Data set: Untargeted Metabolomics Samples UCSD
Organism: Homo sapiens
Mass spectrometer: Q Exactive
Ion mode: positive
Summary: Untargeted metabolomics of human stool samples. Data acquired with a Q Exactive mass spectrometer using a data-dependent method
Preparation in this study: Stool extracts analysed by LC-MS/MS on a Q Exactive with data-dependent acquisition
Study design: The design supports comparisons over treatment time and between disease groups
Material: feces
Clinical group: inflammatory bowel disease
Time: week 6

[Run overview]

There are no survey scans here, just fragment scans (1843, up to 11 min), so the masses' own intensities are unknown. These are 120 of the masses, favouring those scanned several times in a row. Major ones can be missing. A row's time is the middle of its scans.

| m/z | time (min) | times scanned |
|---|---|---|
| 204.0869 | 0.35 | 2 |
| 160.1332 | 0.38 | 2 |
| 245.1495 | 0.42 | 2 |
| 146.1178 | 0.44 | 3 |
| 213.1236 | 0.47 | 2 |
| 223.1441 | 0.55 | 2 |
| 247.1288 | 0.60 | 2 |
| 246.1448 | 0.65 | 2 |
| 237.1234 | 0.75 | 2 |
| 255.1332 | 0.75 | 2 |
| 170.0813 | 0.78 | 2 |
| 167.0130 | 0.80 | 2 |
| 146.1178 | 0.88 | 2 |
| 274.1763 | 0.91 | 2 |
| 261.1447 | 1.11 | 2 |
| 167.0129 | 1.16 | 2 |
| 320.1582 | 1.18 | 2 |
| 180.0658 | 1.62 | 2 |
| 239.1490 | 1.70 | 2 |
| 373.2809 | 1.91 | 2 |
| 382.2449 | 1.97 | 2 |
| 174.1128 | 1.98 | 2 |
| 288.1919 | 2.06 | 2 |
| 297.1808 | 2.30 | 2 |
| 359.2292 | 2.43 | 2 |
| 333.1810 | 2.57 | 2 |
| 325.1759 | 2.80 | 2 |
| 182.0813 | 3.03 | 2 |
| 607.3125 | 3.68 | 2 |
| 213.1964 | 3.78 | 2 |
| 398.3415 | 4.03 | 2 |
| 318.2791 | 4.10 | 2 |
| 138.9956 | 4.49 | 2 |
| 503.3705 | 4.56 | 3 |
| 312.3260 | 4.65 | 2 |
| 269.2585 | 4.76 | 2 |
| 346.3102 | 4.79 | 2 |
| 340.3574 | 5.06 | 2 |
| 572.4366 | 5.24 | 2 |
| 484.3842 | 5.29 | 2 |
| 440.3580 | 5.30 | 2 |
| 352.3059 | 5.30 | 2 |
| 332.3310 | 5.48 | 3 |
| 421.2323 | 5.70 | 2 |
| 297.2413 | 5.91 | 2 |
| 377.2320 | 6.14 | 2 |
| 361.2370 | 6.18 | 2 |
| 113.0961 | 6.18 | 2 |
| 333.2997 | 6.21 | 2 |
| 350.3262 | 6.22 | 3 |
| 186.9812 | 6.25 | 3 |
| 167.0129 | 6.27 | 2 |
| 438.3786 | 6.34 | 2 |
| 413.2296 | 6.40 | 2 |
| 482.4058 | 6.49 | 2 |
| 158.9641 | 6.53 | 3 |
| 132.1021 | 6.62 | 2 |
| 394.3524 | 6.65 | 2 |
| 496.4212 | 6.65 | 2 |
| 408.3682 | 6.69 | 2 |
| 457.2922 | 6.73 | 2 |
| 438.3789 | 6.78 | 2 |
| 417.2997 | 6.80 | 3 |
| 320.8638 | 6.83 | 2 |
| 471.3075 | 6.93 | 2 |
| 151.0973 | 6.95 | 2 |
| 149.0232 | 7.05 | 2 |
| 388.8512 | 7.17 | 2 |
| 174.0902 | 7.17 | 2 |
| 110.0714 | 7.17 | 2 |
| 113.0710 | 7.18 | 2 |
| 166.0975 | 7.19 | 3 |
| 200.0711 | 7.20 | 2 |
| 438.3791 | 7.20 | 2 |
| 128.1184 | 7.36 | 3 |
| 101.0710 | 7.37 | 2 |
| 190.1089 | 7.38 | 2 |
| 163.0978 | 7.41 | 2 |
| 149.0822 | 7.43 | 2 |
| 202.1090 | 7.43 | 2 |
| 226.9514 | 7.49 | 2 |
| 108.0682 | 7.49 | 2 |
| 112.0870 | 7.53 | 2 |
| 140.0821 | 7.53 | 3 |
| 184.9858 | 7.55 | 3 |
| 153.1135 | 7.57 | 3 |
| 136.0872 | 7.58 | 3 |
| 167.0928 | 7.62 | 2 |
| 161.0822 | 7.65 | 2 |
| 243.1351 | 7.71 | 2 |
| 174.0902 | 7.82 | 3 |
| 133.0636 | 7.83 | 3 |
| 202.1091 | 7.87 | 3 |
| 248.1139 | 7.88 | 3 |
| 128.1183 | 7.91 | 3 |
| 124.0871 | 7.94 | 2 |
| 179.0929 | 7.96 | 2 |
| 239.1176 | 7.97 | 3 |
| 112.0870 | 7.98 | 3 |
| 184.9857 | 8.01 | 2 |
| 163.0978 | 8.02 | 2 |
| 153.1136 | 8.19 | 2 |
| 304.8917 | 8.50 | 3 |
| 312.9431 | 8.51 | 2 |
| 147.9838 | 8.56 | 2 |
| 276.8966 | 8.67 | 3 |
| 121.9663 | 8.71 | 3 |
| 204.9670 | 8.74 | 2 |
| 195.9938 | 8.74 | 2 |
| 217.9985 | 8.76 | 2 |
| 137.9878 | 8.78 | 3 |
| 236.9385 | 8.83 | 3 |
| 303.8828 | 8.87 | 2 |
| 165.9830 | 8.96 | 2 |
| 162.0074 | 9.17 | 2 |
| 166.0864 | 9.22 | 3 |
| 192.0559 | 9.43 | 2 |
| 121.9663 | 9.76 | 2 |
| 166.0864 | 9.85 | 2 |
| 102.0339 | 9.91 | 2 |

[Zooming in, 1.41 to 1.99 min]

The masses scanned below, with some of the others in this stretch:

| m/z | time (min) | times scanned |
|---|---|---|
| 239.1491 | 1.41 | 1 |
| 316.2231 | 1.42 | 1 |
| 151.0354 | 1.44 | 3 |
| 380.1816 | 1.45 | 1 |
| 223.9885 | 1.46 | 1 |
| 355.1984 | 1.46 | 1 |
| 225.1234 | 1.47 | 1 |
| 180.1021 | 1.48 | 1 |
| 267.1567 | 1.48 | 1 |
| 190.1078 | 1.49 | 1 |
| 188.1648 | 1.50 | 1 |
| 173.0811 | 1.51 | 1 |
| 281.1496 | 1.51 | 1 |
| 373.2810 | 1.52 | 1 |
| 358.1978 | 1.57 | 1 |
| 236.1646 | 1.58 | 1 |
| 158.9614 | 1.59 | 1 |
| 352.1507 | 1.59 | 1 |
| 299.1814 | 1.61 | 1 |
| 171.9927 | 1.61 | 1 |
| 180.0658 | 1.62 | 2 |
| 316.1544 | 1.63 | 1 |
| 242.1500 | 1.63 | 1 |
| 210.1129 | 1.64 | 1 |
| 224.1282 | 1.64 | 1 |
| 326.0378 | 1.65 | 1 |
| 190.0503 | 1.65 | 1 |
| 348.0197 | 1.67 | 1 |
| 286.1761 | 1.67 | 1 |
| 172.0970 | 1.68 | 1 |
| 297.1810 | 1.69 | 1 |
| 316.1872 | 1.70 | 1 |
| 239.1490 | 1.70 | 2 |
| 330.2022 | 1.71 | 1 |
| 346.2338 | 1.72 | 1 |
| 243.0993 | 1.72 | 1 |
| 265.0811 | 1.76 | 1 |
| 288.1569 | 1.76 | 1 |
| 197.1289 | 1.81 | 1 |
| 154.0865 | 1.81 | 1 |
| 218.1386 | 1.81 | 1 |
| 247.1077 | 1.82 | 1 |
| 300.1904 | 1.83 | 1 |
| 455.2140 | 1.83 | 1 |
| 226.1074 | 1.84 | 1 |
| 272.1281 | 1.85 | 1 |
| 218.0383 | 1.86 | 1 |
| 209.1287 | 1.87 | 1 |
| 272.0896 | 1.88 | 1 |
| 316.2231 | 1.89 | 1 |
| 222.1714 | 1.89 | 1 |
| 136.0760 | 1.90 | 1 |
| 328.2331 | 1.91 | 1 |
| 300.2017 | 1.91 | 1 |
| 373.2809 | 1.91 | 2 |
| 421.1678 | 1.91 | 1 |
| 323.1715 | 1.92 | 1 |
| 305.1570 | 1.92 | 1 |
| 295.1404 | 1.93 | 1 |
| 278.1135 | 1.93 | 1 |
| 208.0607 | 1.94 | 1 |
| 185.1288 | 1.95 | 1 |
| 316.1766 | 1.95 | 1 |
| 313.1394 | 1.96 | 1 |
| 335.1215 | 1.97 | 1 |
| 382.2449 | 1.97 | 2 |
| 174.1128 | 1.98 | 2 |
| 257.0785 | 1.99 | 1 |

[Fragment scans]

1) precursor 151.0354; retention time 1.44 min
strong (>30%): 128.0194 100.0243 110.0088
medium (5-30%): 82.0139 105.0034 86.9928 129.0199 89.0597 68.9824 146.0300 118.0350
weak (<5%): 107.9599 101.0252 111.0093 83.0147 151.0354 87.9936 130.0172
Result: Probably not a sample metabolite as such: magnesium adduct ion, MgC5H7N2O2+.

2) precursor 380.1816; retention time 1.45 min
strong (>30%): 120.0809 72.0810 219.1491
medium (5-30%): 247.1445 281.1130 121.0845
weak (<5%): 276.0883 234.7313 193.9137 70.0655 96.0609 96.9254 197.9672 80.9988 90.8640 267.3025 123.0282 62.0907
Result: Tentatively Val-Phe-Asp, CC(C)C(N)C(=O)NC(Cc1ccccc1)C(=O)NC(CC(=O)O)C(=O)O or a related isomer (C18H25N3O6, [M+H]+). Likely class: Polypeptides.
Peak formulas, by exact mass:
- 281.1130 = C13H17N2O5+
- 247.1445 = C14H19N2O2+
- 219.1491 = C13H19N2O+
- 120.0809 = C8H10N+
- 72.0810 = C4H10N+

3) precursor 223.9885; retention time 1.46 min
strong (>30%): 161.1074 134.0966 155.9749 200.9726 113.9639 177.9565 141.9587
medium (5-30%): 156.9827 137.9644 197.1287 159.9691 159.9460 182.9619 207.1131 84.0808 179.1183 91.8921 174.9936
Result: Reads as inorganic or metal-containing ion. A better scan would help confirm this.

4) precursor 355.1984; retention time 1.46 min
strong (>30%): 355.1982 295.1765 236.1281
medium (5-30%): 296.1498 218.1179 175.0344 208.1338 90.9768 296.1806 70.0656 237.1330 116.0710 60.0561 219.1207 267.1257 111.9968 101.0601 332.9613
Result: Precursor loses C2H4O2 to 295.1765. By mass alone: 116.0710 C5H10NO2+, 101.0601 C5H9O2+, 70.0656 C4H8N+.

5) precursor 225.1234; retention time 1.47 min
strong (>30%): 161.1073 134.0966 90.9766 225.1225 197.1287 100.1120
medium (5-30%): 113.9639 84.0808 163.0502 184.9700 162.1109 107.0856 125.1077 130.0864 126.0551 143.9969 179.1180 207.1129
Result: C11H17N2O3+; most likely C11H16N2O3 as [M+H]+. No structure assigned. Likely class: Carboxylic acids and derivatives.
Peak formulas, by exact mass:
- 225.1225 = C11H17N2O3+ precursor
- 207.1129 = C11H15N2O2+
- 197.1287 = C10H17N2O2+
- 179.1180 = C10H15N2O+
- 163.0502 = C8H7N2O2+
- 161.1073 = C10H13N2+
- 134.0966 = C9H12N+
- 130.0864 = C6H12NO2+
- 126.0551 = C6H8NO2+
- 125.1077 = C7H13N2+
- 107.0856 = C8H11+
- 100.1120 = C6H14N+
- 84.0808 = C5H10N+

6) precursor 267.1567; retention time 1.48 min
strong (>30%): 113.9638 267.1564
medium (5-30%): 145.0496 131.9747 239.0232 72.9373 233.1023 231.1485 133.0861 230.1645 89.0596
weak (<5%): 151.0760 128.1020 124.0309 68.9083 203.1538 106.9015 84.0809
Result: By mass alone: 133.0861 C6H13O3+, 89.0596 C4H9O2+.

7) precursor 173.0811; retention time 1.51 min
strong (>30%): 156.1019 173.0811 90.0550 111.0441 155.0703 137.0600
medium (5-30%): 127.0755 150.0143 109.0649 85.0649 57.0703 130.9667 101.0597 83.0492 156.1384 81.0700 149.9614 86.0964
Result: Precursor loses H2O to 155.0703, 2 H2O to 137.0600, CH2O2 to 127.0755, CH2O2 + H2O to 109.0649. By mass alone: 155.0703 C8H11O3+, 127.0755 C7H11O2+, 111.0441 C6H7O2+, 109.0649 C7H9O+, 101.0597 C5H9O2+, 85.0649 C5H9O+, 83.0492 C5H7O+, 81.0700 C6H9+, 57.0703 C4H9+.

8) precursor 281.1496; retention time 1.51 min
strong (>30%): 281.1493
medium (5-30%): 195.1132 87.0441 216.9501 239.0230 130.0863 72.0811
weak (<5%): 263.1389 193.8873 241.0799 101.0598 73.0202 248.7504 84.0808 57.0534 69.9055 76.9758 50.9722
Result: Best ion formula, uncertain: C14H21N2O4+.
Peak formulas, by exact mass:
- 281.1493 = C14H21N2O4+ precursor
- 263.1389 = C14H19N2O3+
- 195.1132 = C10H15N2O2+
- 130.0863 = C6H12NO2+
- 101.0598 = C5H9O2+
- 87.0441 = C4H7O2+
- 84.0808 = C5H10N+
- 72.0811 = C4H10N+

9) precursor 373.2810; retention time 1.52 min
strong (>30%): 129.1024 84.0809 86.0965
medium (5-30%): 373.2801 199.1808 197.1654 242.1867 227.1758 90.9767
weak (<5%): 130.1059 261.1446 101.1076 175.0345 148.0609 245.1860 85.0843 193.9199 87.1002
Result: C18H37N4O4+; most likely C18H36N4O4 as [M+H]+. No structure assigned. Likely class: Polypeptides.
Peak formulas, by exact mass:
- 373.2801 = C18H37N4O4+ precursor
- 242.1867 = C12H24N3O2+
- 227.1758 = C12H23N2O2+
- 199.1808 = C11H23N2O+
- 197.1654 = C11H21N2O+
- 129.1024 = C6H13N2O+
- 86.0965 = C5H12N+
- 84.0809 = C5H10N+
Structure candidates for C18H36N4O4 [M+H]+, most likely first:
- Lys-Leu-Leu, CC(C)CC(NC(=O)C(CC(C)C)NC(=O)C(N)CCCCN)C(=O)O 0.08
- Lys-Leu-Ile, CCC(C)C(NC(=O)C(CC(C)C)NC(=O)C(N)CCCCN)C(=O)O 0.04
- Lys-Ile-Leu, CCC(C)C(NC(=O)C(N)CCCCN)C(=O)NC(CC(C)C)C(=O)O 0.04
- Lys-Ile-Ile, CCC(C)C(NC(=O)C(NC(=O)C(N)CCCCN)C(C)CC)C(=O)O 0.04
- something else 0.80

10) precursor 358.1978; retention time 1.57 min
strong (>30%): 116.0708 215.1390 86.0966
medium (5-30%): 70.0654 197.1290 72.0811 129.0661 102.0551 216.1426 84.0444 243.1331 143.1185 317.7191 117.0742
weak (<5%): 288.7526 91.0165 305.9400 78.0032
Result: Tentatively Glu-Ile-Pro, CCC(C)C(NC(=O)C(N)CCC(=O)O)C(=O)N1CCCC1C(=O)O or a related isomer (C16H27N3O6, [M+H]+). Likely class: Carboxylic acids and derivatives.
Peak formulas, by exact mass:
- 243.1331 = C11H19N2O4+
- 215.1390 = C10H19N2O3+
- 197.1290 = C10H17N2O2+
- 143.1185 = C7H15N2O+
- 129.0661 = C5H9N2O2+
- 116.0708 = C5H10NO2+
- 102.0551 = C4H8NO2+
- 86.0966 = C5H12N+
- 84.0444 = C4H6NO+
- 72.0811 = C4H10N+
- 70.0654 = C4H8N+
Structure candidates for C16H27N3O6 [M+H]+, most likely first:
- Glu-Ile-Pro, CCC(C)C(NC(=O)C(N)CCC(=O)O)C(=O)N1CCCC1C(=O)O 0.24
- Glu-Leu-Pro, CC(C)CC(NC(=O)C(N)CCC(=O)O)C(=O)N1CCCC1C(=O)O 0.11
- something else 0.65

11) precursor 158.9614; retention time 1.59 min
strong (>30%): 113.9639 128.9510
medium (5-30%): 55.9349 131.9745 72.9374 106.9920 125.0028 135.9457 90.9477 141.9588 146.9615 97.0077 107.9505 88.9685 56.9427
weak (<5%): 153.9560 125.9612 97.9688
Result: Reads as salt cluster ion.

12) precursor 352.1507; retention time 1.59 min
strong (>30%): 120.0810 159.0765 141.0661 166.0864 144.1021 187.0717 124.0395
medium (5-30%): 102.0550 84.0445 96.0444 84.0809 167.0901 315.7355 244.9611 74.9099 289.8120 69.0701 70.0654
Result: Tentatively Gly-Glu-Phe, NCC(=O)NC(CCC(=O)O)C(=O)NC(Cc1ccccc1)C(=O)O or a related isomer (C16H21N3O6, [M+H]+). Likely class: Carboxylic acids and derivatives.
Peak formulas, by exact mass:
- 187.0717 = C7H11N2O4+
- 166.0864 = C9H12NO2+
- 159.0765 = C6H11N2O3+
- 144.1021 = C7H14NO2+
- 141.0661 = C6H9N2O2+
- 124.0395 = C6H6NO2+
- 120.0810 = C8H10N+
- 102.0550 = C4H8NO2+
- 96.0444 = C5H6NO+
- 84.0809 = C5H10N+
- 84.0445 = C4H6NO+
- 70.0654 = C4H8N+
- 69.0701 = C5H9+

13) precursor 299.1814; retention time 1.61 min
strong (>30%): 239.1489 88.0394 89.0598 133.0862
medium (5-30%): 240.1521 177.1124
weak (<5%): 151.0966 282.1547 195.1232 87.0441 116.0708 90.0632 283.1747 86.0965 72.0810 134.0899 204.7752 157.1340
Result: Likely NC(=O)OCCOCCOCCOCCOCCO (C11H23NO7, [M+NH4]+).
Peak formulas, by exact mass:
- 282.1547 = C11H24NO7+
- 239.1489 = C10H23O6+
- 195.1232 = C8H19O5+
- 177.1124 = C8H17O4+
- 151.0966 = C6H15O4+
- 133.0862 = C6H13O3+
- 89.0598 = C4H9O2+
- 88.0394 = C3H6NO2+
Structure candidates for C11H23NO7 [M+NH4]+, most likely first:
- NC(=O)OCCOCCOCCOCCOCCO 0.74
- something else 0.26

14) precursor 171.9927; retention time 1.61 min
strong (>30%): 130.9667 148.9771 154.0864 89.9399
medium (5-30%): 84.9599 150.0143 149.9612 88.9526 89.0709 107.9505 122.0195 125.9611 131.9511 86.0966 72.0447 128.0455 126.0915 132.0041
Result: Reads as inorganic or metal-containing ion. A better scan would help confirm this.

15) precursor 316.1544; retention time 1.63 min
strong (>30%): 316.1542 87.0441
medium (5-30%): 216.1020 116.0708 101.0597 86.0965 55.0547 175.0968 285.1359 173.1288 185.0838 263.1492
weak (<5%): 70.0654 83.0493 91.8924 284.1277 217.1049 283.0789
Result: Composition C18H22NO4+; not identified further.
Peak formulas, by exact mass:
- 316.1542 = C18H22NO4+ precursor
- 285.1359 = C17H19NO3+•
- 284.1277 = C17H18NO3+
- 216.1020 = C13H14NO2+
- 185.0838 = C12H11NO+•
- 175.0968 = C8H15O4+
- 116.0708 = C5H10NO2+
- 101.0597 = C5H9O2+
- 87.0441 = C4H7O2+
- 86.0965 = C5H12N+
- 83.0493 = C5H7O+
- 70.0654 = C4H8N+
- 55.0547 = C4H7+

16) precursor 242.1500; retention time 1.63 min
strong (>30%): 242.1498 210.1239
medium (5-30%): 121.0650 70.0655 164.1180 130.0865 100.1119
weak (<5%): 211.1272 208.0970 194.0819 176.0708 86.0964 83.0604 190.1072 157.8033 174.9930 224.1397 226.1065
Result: Best ion formula, uncertain: C11H20N3O3+.
Peak formulas, by exact mass:
- 242.1498 = C11H20N3O3+ precursor
- 224.1397 = C11H18N3O2+
- 210.1239 = C10H16N3O2+
- 164.1180 = C9H14N3+
- 130.0865 = C6H12NO2+
- 121.0650 = C8H9O+
- 100.1119 = C6H14N+
- 86.0964 = C5H12N+
- 83.0604 = C4H7N2+
- 70.0655 = C4H8N+
Structure candidates for C11H19N3O3 [M+H]+, most likely first:
- COCCN1C(=O)N(C)C(=O)C12CCNCC2 0.14
- something else 0.86

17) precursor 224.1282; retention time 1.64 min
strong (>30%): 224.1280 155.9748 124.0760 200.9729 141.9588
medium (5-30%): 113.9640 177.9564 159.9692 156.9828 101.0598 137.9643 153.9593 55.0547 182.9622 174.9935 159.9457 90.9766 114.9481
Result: Composition C12H18NO3+; not identified further. A better scan would help confirm this. Some main peaks are unassigned, so the spectrum may be mixed.

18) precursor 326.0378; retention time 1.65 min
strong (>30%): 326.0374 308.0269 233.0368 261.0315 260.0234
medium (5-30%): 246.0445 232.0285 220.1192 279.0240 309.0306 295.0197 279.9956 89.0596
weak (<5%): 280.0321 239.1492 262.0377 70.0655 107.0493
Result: Likely Urothion, CSc1c(C(O)CO)sc2nc3nc(N)[nH]c(=O)c3nc12 (C11H11N5O3S2, [M+H]+). Likely class: Pteridines and derivatives.
Peak formulas, by exact mass:
- 326.0374 = C11H12N5O3S2+ precursor
- 308.0269 = C11H10N5O2S2+
- 295.0197 = C10H9N5O2S2+•
- 280.0321 = C10H10N5OS2+
- 279.9956 = C9H6N5O2S2+
- 279.0240 = C10H9N5OS2+•
- 261.0315 = C10H7N5O2S+•
- 260.0234 = C10H6N5O2S+
- 246.0445 = C10H8N5OS+
- 233.0368 = C9H7N5OS+•
- 232.0285 = C9H6N5OS+
- 107.0493 = C7H7O+
- 70.0655 = C4H8N+
Structure candidates for C11H11N5O3S2 [M+H]+, most likely first:
- Urothion, CSc1c(C(O)CO)sc2nc3nc(N)[nH]c(=O)c3nc12 0.76
- something else 0.24

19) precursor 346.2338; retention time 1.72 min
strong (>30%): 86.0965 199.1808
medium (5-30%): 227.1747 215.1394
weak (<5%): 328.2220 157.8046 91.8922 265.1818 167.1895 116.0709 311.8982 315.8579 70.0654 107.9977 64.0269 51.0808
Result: C16H32N3O5+; most likely C16H31N3O5 as [M+H]+. No structure assigned. Likely class: Polypeptides.
Peak formulas, by exact mass:
- 328.2220 = C16H30N3O4+
- 227.1747 = C12H23N2O2+
- 215.1394 = C10H19N2O3+
- 199.1808 = C11H23N2O+
- 86.0965 = C5H12N+

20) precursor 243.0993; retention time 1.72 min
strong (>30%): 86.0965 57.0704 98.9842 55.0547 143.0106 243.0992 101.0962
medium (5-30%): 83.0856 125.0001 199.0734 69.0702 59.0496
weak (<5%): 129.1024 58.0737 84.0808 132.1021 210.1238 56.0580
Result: By mass alone: 101.0962 C6H13O+, 86.0965 C5H12N+, 83.0856 C6H11+, 69.0702 C5H9+, 59.0496 C3H7O+, 57.0704 C4H9+, 55.0547 C4H7+.

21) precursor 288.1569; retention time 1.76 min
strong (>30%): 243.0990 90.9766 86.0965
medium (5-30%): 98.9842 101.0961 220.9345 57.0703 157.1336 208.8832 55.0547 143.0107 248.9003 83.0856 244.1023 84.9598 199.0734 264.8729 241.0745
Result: Best ion formula, uncertain: C15H23NNaO3+.
Peak formulas, by exact mass:
- 243.0990 = C13H16NaO3+
- 199.0734 = C11H12NaO2+
- 143.0107 = C7H4NaO2+
- 101.0961 = C6H13O+
- 86.0965 = C5H12N+
- 83.0856 = C6H11+
- 57.0703 = C4H9+
- 55.0547 = C4H7+

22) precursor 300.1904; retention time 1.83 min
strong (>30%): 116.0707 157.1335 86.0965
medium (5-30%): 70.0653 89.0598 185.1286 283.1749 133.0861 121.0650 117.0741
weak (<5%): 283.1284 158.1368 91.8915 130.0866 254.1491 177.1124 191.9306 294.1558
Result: C14H26N3O4+; most likely C14H25N3O4 as [M+H]+. No structure assigned. Likely class: Carboxylic acids and derivatives.
Peak formulas, by exact mass:
- 185.1286 = C9H17N2O2+
- 157.1335 = C8H17N2O+
- 121.0650 = C8H9O+
- 116.0707 = C5H10NO2+
- 86.0965 = C5H12N+
- 70.0653 = C4H8N+
Structure candidates for C14H25N3O4 [M+H]+, most likely first:
- Ala-Ile-Pro, CCC(C)C(NC(=O)C(C)N)C(=O)N1CCCC1C(=O)O 0.11
- Ala-Leu-Pro, CC(C)CC(NC(=O)C(C)N)C(=O)N1CCCC1C(=O)O 0.09
- something else 0.80

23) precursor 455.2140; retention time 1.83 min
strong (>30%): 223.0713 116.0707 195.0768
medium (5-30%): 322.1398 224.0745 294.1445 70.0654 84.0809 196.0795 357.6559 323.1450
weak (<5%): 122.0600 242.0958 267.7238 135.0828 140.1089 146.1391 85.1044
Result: By mass alone: 116.0707 C5H10NO2+, 84.0809 C5H10N+, 70.0654 C4H8N+. Tentative formulas, best first: C20H31N4O8+ 0.22.

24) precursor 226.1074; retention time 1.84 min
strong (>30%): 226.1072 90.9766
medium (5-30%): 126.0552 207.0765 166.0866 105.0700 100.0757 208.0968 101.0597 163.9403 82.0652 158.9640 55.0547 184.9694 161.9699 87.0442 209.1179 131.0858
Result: Best ion formula, uncertain: C11H16NO4+.

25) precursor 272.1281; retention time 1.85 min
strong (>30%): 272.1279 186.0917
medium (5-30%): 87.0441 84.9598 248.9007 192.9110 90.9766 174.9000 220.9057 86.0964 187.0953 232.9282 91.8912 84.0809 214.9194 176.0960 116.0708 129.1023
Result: Best ion formula, uncertain: C16H18NO3+.

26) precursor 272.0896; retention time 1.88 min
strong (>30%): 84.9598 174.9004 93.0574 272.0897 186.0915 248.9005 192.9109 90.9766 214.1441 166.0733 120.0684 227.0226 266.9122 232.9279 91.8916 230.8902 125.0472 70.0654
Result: Best ion formula, uncertain: C10H19KNO5+. This ion alone may not settle the call. Some main peaks are unassigned, so the spectrum may be mixed.

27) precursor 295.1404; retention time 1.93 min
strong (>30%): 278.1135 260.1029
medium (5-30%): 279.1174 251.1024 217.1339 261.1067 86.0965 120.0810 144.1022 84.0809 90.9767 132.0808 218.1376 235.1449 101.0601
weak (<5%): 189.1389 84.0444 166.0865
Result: C13H19N4O4+; most likely C13H15N3O4 as [M+NH4]+. No structure assigned.
Peak formulas, by exact mass:
- 278.1135 = C13H16N3O4+
- 260.1029 = C13H14N3O3+
- 251.1024 = C12H15N2O4+
- 189.1389 = C12H17N2+
- 166.0865 = C9H12NO2+
- 144.1022 = C7H14NO2+
- 132.0808 = C9H10N+
- 120.0810 = C8H10N+
- 101.0601 = C5H9O2+
- 86.0965 = C5H12N+
- 84.0809 = C5H10N+
- 84.0444 = C4H6NO+

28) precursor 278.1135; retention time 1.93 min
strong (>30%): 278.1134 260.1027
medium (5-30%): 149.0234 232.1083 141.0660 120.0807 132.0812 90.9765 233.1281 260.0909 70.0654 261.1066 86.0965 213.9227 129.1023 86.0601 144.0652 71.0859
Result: Elutes with scan 27, and the two masses fit one molecule, C13H15N3O4, as [M+NH4]+ there and [M+H]+ here. The ion is then C13H16N3O4+.
Peak formulas, by exact mass:
- 278.1134 = C13H16N3O4+ precursor
- 260.1027 = C13H14N3O3+
- 232.1083 = C12H14N3O2+
- 149.0234 = C8H5O3+
- 144.0652 = C6H10NO3+
- 141.0660 = C6H9N2O2+
- 132.0812 = C9H10N+
- 120.0807 = C8H10N+
- 86.0965 = C5H12N+
- 86.0601 = C4H8NO+
- 71.0859 = C5H11+
- 70.0654 = C4H8N+

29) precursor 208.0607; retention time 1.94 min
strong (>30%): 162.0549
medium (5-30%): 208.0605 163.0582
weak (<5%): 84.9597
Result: C10H10NO4+; most likely C10H9NO4 as [M+H]+. No structure assigned.
Peak formulas, by exact mass:
- 208.0605 = C10H10NO4+ precursor
- 162.0549 = C9H8NO2+

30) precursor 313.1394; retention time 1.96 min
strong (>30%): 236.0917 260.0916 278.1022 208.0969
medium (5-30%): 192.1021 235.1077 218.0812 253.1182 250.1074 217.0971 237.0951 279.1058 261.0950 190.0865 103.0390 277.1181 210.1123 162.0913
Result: C14H21N2O6+; most likely C14H20N2O6 as [M+H]+. No structure assigned.
Peak formulas, by exact mass:
- 278.1022 = C14H16NO5+
- 277.1181 = C14H17N2O4+
- 260.0916 = C14H14NO4+
- 253.1182 = C12H17N2O4+
- 250.1074 = C13H16NO4+
- 236.0917 = C12H14NO4+
- 235.1077 = C12H15N2O3+
- 218.0812 = C12H12NO3+
- 217.0971 = C12H13N2O2+
- 210.1123 = C11H16NO3+
- 208.0969 = C11H14NO3+
- 192.1021 = C11H14NO2+
- 190.0865 = C11H12NO2+
- 162.0913 = C10H12NO+
- 103.0390 = C4H7O3+

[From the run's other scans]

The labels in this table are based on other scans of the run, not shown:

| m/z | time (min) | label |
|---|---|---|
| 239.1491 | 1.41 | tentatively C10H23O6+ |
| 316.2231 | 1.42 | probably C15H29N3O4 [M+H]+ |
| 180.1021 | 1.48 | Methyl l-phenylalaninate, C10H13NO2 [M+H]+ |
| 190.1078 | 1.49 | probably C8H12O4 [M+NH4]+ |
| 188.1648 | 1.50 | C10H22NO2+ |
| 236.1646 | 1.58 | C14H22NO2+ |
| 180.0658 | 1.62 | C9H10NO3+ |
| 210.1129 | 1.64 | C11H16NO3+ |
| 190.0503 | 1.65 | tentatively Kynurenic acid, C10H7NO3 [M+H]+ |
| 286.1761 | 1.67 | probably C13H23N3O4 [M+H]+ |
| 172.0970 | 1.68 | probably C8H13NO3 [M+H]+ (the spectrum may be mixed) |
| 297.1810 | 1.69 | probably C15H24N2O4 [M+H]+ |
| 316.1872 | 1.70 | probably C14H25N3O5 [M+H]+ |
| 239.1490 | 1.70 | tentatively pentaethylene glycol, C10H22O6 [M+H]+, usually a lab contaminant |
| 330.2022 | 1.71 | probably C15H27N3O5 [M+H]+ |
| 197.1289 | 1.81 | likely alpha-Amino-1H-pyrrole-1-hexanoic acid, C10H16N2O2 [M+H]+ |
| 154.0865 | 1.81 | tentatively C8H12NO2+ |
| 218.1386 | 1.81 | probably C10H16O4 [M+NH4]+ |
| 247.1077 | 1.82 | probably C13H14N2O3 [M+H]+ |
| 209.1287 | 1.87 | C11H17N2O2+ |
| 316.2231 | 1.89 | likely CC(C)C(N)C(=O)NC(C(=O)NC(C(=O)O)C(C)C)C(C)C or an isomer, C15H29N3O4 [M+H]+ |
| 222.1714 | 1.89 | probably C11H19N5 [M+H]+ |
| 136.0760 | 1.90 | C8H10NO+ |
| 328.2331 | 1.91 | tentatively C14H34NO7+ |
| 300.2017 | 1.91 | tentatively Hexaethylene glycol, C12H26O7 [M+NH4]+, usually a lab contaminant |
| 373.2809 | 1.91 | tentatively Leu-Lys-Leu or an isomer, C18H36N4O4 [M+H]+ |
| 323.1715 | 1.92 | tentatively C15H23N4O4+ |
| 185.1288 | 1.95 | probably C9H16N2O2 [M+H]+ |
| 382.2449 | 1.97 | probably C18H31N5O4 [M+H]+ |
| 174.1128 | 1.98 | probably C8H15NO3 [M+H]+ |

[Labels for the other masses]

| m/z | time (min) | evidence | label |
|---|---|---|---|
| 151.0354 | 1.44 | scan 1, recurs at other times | probably a magnesium adduct ion (perhaps background, or a peak's tail) |
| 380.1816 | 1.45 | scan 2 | tentatively Val-Phe-Asp or an isomer, C18H25N3O6 [M+H]+ |
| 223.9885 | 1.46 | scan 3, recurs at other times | probably an inorganic or metal-containing ion (perhaps background, or a peak's tail) |
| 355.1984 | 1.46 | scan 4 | unknown |
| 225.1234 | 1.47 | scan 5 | probably C11H16N2O3 [M+H]+ |
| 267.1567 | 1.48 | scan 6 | unknown |
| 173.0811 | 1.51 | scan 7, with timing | probably [M+H]+ of the molecule that gives 190.1078 (C8H12O4) |
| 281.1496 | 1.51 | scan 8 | tentatively C14H21N2O4+ |
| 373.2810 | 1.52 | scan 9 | probably C18H36N4O4 [M+H]+ |
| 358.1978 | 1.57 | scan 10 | tentatively Glu-Ile-Pro or an isomer, C16H27N3O6 [M+H]+ |
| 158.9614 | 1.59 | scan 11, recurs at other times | probably a salt cluster ion (perhaps background, or a peak's tail) |
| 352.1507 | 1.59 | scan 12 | tentatively Gly-Glu-Phe or an isomer, C16H21N3O6 [M+H]+ |
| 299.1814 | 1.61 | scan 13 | likely NC(=O)OCCOCCOCCOCCOCCO, C11H23NO7 [M+NH4]+, usually a lab contaminant |
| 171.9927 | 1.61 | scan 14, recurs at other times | probably an inorganic or metal-containing ion (perhaps background, or a peak's tail) |
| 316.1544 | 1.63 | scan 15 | C18H22NO4+ |
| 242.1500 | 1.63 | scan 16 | tentatively C11H20N3O3+ |
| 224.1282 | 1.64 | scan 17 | probably C12H18NO3+ (the spectrum may be mixed) |
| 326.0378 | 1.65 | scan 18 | likely Urothion, C11H11N5O3S2 [M+H]+ |
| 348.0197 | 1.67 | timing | probably [M+Na]+ of the molecule that gives 326.0378 (likely Urothion) |
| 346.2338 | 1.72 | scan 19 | probably C16H31N3O5 [M+H]+ |
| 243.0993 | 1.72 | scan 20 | unknown |
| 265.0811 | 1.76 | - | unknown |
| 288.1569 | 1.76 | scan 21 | tentatively C15H23NNaO3+ |
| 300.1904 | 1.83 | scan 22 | probably C14H25N3O4 [M+H]+ |
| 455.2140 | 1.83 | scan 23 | unknown |
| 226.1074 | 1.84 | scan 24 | tentatively C11H16NO4+ |
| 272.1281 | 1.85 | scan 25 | tentatively C16H18NO3+ |
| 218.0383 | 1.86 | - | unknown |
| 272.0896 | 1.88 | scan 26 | tentatively C10H19KNO5+ (the spectrum may be mixed) |
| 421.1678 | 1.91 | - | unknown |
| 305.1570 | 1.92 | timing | probably [M+Na]+ of the molecule that gives 300.2017 (tentatively Hexaethylene glycol), usually a lab contaminant |
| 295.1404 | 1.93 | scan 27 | probably C13H15N3O4 [M+NH4]+ |
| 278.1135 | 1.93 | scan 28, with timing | probably [M+H]+ of the molecule that gives 295.1404 (C13H15N3O4) |
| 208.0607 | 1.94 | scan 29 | probably C10H9NO4 [M+H]+ |
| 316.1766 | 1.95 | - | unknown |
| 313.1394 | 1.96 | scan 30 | probably C14H20N2O6 [M+H]+ |
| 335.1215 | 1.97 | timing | probably [M+Na]+ of the molecule that gives 313.1394 (C14H20N2O6) |
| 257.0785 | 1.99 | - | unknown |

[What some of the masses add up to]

- At 1.49 min, 2 masses probably come from one molecule, C8H12O4: 190.1078 [M+NH4]+ and 173.0811 [M+H]+.
- At 1.65 min, 2 masses probably come from one molecule, likely Urothion (C11H11N5O3S2): 326.0378 [M+H]+ and 348.0197 [M+Na]+.
- At 1.91 min, 2 masses probably come from one molecule, tentatively Hexaethylene glycol (C12H26O7), usually a lab contaminant: 300.2017 [M+NH4]+ and 305.1570 [M+Na]+.
- At 1.93 min, 2 masses probably come from one molecule, C13H15N3O4: 295.1404 [M+NH4]+ and 278.1135 [M+H]+.
- At 1.96 min, 2 masses probably come from one molecule, C14H20N2O6: 313.1394 [M+H]+ and 335.1215 [M+Na]+.